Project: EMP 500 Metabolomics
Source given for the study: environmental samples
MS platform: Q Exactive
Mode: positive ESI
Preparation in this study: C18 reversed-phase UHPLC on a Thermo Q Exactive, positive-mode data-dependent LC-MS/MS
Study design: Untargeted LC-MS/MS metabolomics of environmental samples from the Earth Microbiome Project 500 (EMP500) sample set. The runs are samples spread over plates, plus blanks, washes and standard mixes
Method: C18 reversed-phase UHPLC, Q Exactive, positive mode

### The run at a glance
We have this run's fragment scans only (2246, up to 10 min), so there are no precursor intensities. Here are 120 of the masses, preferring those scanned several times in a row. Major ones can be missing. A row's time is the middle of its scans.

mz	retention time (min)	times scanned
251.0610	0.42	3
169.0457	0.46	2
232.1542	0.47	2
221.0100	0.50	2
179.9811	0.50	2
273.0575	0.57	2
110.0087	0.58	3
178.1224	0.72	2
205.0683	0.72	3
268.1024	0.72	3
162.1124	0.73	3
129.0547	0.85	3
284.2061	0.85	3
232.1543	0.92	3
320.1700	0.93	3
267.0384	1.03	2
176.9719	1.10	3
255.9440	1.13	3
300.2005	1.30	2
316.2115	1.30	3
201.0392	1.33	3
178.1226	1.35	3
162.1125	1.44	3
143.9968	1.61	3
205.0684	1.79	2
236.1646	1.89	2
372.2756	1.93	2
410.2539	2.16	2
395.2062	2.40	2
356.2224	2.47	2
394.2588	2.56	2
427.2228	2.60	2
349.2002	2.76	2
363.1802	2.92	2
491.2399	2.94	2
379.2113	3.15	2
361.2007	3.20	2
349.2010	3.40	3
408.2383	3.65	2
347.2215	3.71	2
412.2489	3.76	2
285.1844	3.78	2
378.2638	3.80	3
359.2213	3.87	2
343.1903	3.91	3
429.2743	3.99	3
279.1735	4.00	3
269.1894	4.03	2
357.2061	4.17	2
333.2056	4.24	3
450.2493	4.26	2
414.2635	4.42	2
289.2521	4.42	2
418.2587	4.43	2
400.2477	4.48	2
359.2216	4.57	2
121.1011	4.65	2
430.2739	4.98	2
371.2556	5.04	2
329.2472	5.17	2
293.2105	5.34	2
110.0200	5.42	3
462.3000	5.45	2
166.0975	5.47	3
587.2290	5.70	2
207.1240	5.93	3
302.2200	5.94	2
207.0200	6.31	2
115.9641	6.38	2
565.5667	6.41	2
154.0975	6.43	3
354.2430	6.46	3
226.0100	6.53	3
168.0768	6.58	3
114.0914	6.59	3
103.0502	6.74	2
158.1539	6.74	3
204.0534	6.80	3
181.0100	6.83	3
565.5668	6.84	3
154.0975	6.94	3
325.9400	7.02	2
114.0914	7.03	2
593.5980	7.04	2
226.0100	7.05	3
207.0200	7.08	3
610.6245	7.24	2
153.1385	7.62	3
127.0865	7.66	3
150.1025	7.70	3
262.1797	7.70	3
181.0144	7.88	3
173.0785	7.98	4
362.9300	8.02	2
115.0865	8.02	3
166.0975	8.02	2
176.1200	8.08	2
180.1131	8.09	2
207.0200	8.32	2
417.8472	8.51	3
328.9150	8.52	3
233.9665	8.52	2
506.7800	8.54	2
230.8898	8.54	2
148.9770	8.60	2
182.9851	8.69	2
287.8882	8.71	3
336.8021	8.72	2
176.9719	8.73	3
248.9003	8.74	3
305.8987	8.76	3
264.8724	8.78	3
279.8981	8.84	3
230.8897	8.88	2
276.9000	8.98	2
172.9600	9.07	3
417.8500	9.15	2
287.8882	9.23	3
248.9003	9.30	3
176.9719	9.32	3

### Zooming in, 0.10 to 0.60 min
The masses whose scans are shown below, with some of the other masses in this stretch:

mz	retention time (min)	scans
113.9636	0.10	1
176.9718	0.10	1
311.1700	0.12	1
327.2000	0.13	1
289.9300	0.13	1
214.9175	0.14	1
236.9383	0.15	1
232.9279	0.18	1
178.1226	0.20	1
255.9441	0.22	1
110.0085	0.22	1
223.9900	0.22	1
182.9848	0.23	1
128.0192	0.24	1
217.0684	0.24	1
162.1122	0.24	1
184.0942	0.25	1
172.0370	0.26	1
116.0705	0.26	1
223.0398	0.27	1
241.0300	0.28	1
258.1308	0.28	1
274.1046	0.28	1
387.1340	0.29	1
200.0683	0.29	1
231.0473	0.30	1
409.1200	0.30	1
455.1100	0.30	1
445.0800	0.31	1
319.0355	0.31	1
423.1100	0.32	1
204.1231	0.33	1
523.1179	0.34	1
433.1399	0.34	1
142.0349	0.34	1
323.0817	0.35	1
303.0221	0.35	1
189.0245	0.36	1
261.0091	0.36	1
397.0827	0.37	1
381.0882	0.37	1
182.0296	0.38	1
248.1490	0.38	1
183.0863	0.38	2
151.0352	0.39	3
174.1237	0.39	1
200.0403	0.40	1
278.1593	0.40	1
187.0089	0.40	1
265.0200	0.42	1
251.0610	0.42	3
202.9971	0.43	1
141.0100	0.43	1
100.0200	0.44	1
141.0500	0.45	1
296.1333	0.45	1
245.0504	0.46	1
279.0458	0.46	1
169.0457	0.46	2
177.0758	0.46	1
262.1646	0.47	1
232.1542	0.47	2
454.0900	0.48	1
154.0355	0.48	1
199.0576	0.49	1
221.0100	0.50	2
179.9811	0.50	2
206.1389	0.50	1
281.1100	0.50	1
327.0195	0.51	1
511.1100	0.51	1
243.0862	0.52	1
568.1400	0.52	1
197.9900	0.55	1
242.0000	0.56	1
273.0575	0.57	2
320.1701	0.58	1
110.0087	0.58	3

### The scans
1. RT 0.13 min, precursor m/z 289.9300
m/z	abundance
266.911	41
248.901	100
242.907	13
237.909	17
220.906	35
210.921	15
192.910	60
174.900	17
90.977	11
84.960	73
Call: Reads as inorganic or metal-containing ion. (p = 0.80)

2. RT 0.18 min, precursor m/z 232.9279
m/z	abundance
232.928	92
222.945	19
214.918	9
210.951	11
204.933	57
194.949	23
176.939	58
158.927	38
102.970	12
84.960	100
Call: Reads as inorganic or metal-containing ion. (p = 0.80)

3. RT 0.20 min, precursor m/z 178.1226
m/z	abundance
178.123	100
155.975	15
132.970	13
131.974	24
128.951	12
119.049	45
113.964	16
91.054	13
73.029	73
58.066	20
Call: Composition C11H16NO+; not identified further. Much of the strong signal is not assigned to this ion.

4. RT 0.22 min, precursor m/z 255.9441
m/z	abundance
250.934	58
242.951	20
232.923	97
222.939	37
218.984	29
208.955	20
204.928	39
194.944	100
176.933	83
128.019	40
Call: Reads as inorganic or metal-containing ion. (p = 0.80)

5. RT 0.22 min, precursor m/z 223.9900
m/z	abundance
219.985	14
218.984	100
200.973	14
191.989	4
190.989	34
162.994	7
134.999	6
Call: Reads as metal adduct ion. (p = 0.58)

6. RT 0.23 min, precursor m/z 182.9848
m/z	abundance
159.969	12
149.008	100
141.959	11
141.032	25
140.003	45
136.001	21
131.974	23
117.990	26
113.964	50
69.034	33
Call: Reads as inorganic or metal-containing ion. A better scan would help confirm this. (p = 0.78)

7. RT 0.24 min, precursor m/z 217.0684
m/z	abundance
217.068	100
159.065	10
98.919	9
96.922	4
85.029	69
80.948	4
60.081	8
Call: Ion C7H14NaO6+, likely [M+Na]+ of C7H14O6; structure open. A better scan would help confirm this. (p = 0.87).
Peak formulas, by exact mass: 217.068 C7H14NaO6+ (precursor) | 159.065 C7H11O4+ | 85.029 C4H5O2+

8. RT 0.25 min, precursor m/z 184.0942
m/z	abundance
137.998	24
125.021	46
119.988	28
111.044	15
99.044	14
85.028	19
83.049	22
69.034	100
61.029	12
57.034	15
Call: [M+Na]+ of C7H15NO3; best candidate, uncertain: Carnitine, C[N+](C)(C)CC(O)CC(=O)O. A better scan would help confirm this. (p = 0.59).
Possible structures for C7H16NO3 [M+Na]+ (probability): Carnitine, C[N+](C)(C)CC(O)CC(=O)O: 0.59 | not listed: 0.41
Peak formulas, by exact mass: 125.021 C4H6NaO3+ | 111.044 C6H7O2+ | 99.044 C5H7O2+ | 85.028 C4H5O2+ | 83.049 C5H7O+ | 69.034 C4H5O+ | 61.029 C2H5O2+ | 57.034 C3H5O+

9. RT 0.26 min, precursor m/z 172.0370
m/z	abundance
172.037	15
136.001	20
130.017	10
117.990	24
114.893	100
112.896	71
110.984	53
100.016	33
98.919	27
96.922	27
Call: Composition C5H11KNO3+; not identified further. Another ion of the same compound would help confirm this. Much of the strong signal is not assigned to this ion.

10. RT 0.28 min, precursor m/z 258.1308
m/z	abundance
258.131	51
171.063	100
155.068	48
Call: Best ion formula, uncertain: C10H21NNaO5+. Another ion of the same compound would help confirm this. (p = 0.74).
Peak formulas, by exact mass: 258.131 C10H21NNaO5+ (precursor) | 171.063 C6H12NaO4+ | 155.068 C6H12NaO3+

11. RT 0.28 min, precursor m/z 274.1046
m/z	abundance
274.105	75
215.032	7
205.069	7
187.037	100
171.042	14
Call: Best ion formula, uncertain: C13H17NNaO4+. (p = 0.52).
Peak formulas, by exact mass: 274.105 C13H17NNaO4+ (precursor) | 215.032 C10H8NaO4+ | 187.037 C9H8NaO3+ | 171.042 C9H8NaO2+

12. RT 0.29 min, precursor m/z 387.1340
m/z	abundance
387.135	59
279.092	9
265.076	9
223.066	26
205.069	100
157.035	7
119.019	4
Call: Candidate ion formulas, none certain: C18H24N2NaO4S+, score 0.13.

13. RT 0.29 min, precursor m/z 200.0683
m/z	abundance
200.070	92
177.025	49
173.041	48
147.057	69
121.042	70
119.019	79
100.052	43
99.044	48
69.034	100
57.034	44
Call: Elutes with scan 8, and the two masses fit one molecule, C7H15NO3, as [M+Na]+ there and [M+K]+ here. From this scan alone: Fragments with one fitting formula: 99.044 C5H7O2+, 69.034 C4H5O+, 57.034 C3H5O+.

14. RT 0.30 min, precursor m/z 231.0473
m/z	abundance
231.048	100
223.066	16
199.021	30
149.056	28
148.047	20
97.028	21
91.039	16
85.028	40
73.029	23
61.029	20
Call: Best ion formula, uncertain: C7H12NaO7+. (p = 0.83).
Possible structures for C7H12O7 [M+Na]+ (probability): methyl beta-glucuronoside, COC1OC(C(=O)O)C(O)C(O)C1O: 0.21 | not listed: 0.79
Peak formulas, by exact mass: 231.048 C7H12NaO7+ (precursor) | 199.021 C6H8NaO6+ | 97.028 C5H5O2+ | 91.039 C3H7O3+ | 85.028 C4H5O2+ | 73.029 C3H5O2+ | 61.029 C2H5O2+

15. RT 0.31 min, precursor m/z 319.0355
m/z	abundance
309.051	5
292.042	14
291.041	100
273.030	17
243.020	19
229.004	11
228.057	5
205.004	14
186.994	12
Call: Candidate ion formulas, none certain: C12H12N2NaO5S+, score 0.21; C7H16N2O8PS+, score 0.09. Neutral losses: CO to 291.041, CH2O2 to 273.030, C5H8O4 to 186.994.

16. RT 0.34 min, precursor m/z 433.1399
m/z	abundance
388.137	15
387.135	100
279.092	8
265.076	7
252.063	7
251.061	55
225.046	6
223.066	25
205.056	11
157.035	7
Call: Candidate ion formulas, none certain: C19H26N2NaO6S+, score 0.13. Neutral losses: CH2O2 to 387.135.

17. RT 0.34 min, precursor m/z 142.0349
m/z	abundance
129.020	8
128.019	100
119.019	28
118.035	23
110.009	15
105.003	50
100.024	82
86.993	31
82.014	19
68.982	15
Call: Reads as magnesium adduct ion (MgC4H8NO3+). (p = 0.70)

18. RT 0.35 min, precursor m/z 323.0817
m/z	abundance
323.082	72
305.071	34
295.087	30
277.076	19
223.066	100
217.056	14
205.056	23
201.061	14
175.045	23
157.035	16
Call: Candidate ion formulas, none certain: C16H16N2NaO2S+, score 0.11. Neutral losses: H2O to 305.071, CO to 295.087, CH2O2 to 277.076.

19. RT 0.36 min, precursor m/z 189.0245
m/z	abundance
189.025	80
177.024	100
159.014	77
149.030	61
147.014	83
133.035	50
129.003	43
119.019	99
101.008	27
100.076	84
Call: Neutral losses: CH2O to 159.014, C2H2O to 147.014, C2H4O2 to 129.003.

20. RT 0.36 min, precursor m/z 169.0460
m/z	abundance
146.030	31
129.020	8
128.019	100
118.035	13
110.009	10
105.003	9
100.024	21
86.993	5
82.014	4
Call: Reads as magnesium adduct ion (MgC5H9N2O3+). (p = 0.93)

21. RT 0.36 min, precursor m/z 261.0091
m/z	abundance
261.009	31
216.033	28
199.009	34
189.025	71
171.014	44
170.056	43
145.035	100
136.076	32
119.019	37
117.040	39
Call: No confident match or formula.

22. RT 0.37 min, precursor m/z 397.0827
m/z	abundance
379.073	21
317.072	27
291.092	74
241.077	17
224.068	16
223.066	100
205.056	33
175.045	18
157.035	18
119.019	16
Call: Candidate ion formulas, none certain: C18H16F3N2O3S+, score 0.37. Neutral losses: H2O to 379.073.

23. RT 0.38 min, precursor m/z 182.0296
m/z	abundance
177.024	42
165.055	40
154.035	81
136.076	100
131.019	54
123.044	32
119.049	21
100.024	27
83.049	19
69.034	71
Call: Neutral losses: CO to 154.035.

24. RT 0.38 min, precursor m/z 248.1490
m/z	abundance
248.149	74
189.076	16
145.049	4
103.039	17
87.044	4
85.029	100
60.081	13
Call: Lipid CAR 4:0;O (C11H21NO5, [M+H]+), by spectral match.
Peak formulas, by exact mass: 248.149 C11H22NO5+ (precursor) | 189.076 C8H13O5+ | 103.039 C4H7O3+ | 85.029 C4H5O2+ | 60.081 C3H10N+

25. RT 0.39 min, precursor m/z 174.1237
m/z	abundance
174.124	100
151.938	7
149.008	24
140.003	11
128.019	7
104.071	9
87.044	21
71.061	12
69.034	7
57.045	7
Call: Ion C7H16N3O2+, likely [M+H]+ of C7H15N3O2; structure open. A better scan would help confirm this. (p = 0.86).
Possible structures for C7H15N3O2 [M+H]+ (probability): CN=C(NC)NCCCC(=O)O (in silico): 0.20 | not listed: 0.80
Peak formulas, by exact mass: 174.124 C7H16N3O2+ (precursor) | 104.071 C4H10NO2+ | 87.044 C4H7O2+ | 71.061 C3H7N2+ | 69.034 C4H5O+ | 57.045 C2H5N2+

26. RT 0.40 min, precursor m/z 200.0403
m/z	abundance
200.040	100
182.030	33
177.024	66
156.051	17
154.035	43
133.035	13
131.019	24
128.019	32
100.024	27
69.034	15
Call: Neutral losses: H2O to 182.030, CO2 to 156.051, CH2O2 to 154.035.

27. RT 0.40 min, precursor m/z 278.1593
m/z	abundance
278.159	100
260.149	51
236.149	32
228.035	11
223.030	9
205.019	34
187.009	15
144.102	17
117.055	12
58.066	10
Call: Best ion formula, uncertain: C12H24NO6+. (p = 0.66).
Peak formulas, by exact mass: 278.159 C12H24NO6+ (precursor) | 260.149 C12H22NO5+ | 236.149 C10H22NO5+ | 144.102 C7H14NO2+ | 117.055 C5H9O3+ | 58.066 C3H8N+

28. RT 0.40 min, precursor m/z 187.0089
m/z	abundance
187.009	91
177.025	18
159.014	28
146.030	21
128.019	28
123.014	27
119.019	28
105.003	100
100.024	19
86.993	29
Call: Neutral losses: CO to 159.014.

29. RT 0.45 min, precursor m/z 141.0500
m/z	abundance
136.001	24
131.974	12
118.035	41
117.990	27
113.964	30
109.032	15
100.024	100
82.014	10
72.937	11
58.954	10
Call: Reads as magnesium adduct ion (MgC4H9N2O2+). (p = 0.52)

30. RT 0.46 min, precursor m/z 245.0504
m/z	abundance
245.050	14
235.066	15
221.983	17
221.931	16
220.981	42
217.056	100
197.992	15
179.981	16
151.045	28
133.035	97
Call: Neutral losses: CO to 217.056.

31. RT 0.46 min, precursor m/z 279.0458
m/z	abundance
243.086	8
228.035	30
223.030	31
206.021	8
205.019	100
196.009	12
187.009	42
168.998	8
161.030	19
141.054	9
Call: Unknown.

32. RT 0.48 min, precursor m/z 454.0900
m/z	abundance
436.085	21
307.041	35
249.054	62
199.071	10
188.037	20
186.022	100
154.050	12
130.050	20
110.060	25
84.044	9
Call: Fragments with one fitting formula: 154.050 C7H8NO3+, 130.050 C5H8NO3+, 110.060 C6H8NO+, 84.044 C4H6NO+.

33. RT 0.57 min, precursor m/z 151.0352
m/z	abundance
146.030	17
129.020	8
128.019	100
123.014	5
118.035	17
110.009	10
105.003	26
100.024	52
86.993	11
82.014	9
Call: Reads as magnesium adduct ion (MgC5H7N2O2+). (p = 0.79)

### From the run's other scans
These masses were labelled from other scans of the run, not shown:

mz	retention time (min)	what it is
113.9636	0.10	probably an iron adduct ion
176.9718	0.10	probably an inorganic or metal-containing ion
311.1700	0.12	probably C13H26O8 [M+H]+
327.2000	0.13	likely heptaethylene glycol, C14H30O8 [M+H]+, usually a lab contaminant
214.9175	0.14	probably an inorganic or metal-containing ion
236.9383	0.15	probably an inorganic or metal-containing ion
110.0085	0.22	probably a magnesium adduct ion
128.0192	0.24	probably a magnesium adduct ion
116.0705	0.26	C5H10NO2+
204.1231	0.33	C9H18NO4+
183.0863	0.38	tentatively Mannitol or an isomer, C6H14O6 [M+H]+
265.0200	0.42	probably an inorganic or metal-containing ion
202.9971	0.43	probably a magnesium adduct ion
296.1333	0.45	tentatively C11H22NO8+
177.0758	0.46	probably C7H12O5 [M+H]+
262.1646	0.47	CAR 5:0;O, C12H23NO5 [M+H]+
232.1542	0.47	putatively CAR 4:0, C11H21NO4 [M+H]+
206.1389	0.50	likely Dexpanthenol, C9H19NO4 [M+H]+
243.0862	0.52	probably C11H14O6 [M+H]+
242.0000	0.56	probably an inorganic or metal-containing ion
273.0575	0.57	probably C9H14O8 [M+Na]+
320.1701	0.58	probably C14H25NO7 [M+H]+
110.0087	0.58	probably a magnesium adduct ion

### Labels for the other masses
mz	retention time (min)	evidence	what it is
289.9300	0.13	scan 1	probably an inorganic or metal-containing ion
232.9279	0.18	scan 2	probably an inorganic or metal-containing ion
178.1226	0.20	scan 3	probably C11H16NO+ (the spectrum may be mixed)
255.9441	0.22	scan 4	probably an inorganic or metal-containing ion
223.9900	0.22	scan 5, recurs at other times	probably a metal adduct ion (perhaps background, or a peak's tail)
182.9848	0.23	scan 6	probably an inorganic or metal-containing ion
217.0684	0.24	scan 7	probably C7H14O6 [M+Na]+
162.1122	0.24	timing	probably [M+H]+ of the molecule that gives 184.0942 (tentatively Carnitine)
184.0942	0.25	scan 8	tentatively Carnitine, C7H15NO3 [M+Na]+
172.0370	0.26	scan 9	probably C5H11KNO3+ (the spectrum may be mixed)
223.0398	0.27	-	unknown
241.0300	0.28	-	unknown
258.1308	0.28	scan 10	tentatively C10H21NNaO5+
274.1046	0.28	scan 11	tentatively C13H17NNaO4+
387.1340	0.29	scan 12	unknown
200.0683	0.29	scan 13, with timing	probably [M+K]+ of the molecule that gives 184.0942 (tentatively Carnitine)
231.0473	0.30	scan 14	tentatively C7H12NaO7+
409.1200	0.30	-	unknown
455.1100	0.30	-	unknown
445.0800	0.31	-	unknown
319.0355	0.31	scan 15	unknown
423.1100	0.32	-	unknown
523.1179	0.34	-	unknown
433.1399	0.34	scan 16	unknown
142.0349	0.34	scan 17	probably a magnesium adduct ion
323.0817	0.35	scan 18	unknown
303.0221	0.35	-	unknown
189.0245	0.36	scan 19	unknown
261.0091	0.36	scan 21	unknown
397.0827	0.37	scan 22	unknown
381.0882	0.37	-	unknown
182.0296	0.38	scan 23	unknown
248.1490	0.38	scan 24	putatively CAR 4:0;O, C11H21NO5 [M+H]+
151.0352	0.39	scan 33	probably a magnesium adduct ion
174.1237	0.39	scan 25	probably C7H15N3O2 [M+H]+
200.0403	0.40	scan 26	unknown
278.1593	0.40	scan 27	tentatively C12H24NO6+
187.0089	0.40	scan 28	unknown
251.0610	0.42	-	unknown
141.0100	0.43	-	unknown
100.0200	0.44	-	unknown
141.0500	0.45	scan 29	probably a magnesium adduct ion
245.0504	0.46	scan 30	unknown
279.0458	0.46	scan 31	unknown
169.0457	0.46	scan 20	probably a magnesium adduct ion
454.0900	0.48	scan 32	unknown
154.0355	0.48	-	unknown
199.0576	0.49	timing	probably [M+Na]+ of the molecule that gives 177.0758 (C7H12O5)
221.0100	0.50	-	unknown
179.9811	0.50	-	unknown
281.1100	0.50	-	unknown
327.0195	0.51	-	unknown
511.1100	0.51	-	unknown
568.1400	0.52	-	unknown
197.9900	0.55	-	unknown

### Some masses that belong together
- At 0.25 min, 3 masses probably come from one molecule, tentatively Carnitine (C7H15NO3): 184.0942 [M+Na]+, 162.1122 [M+H]+ and 200.0683 [M+K]+.
- At 0.46 min, 2 masses probably come from one molecule, C7H12O5: 177.0758 [M+H]+ and 199.0576 [M+Na]+.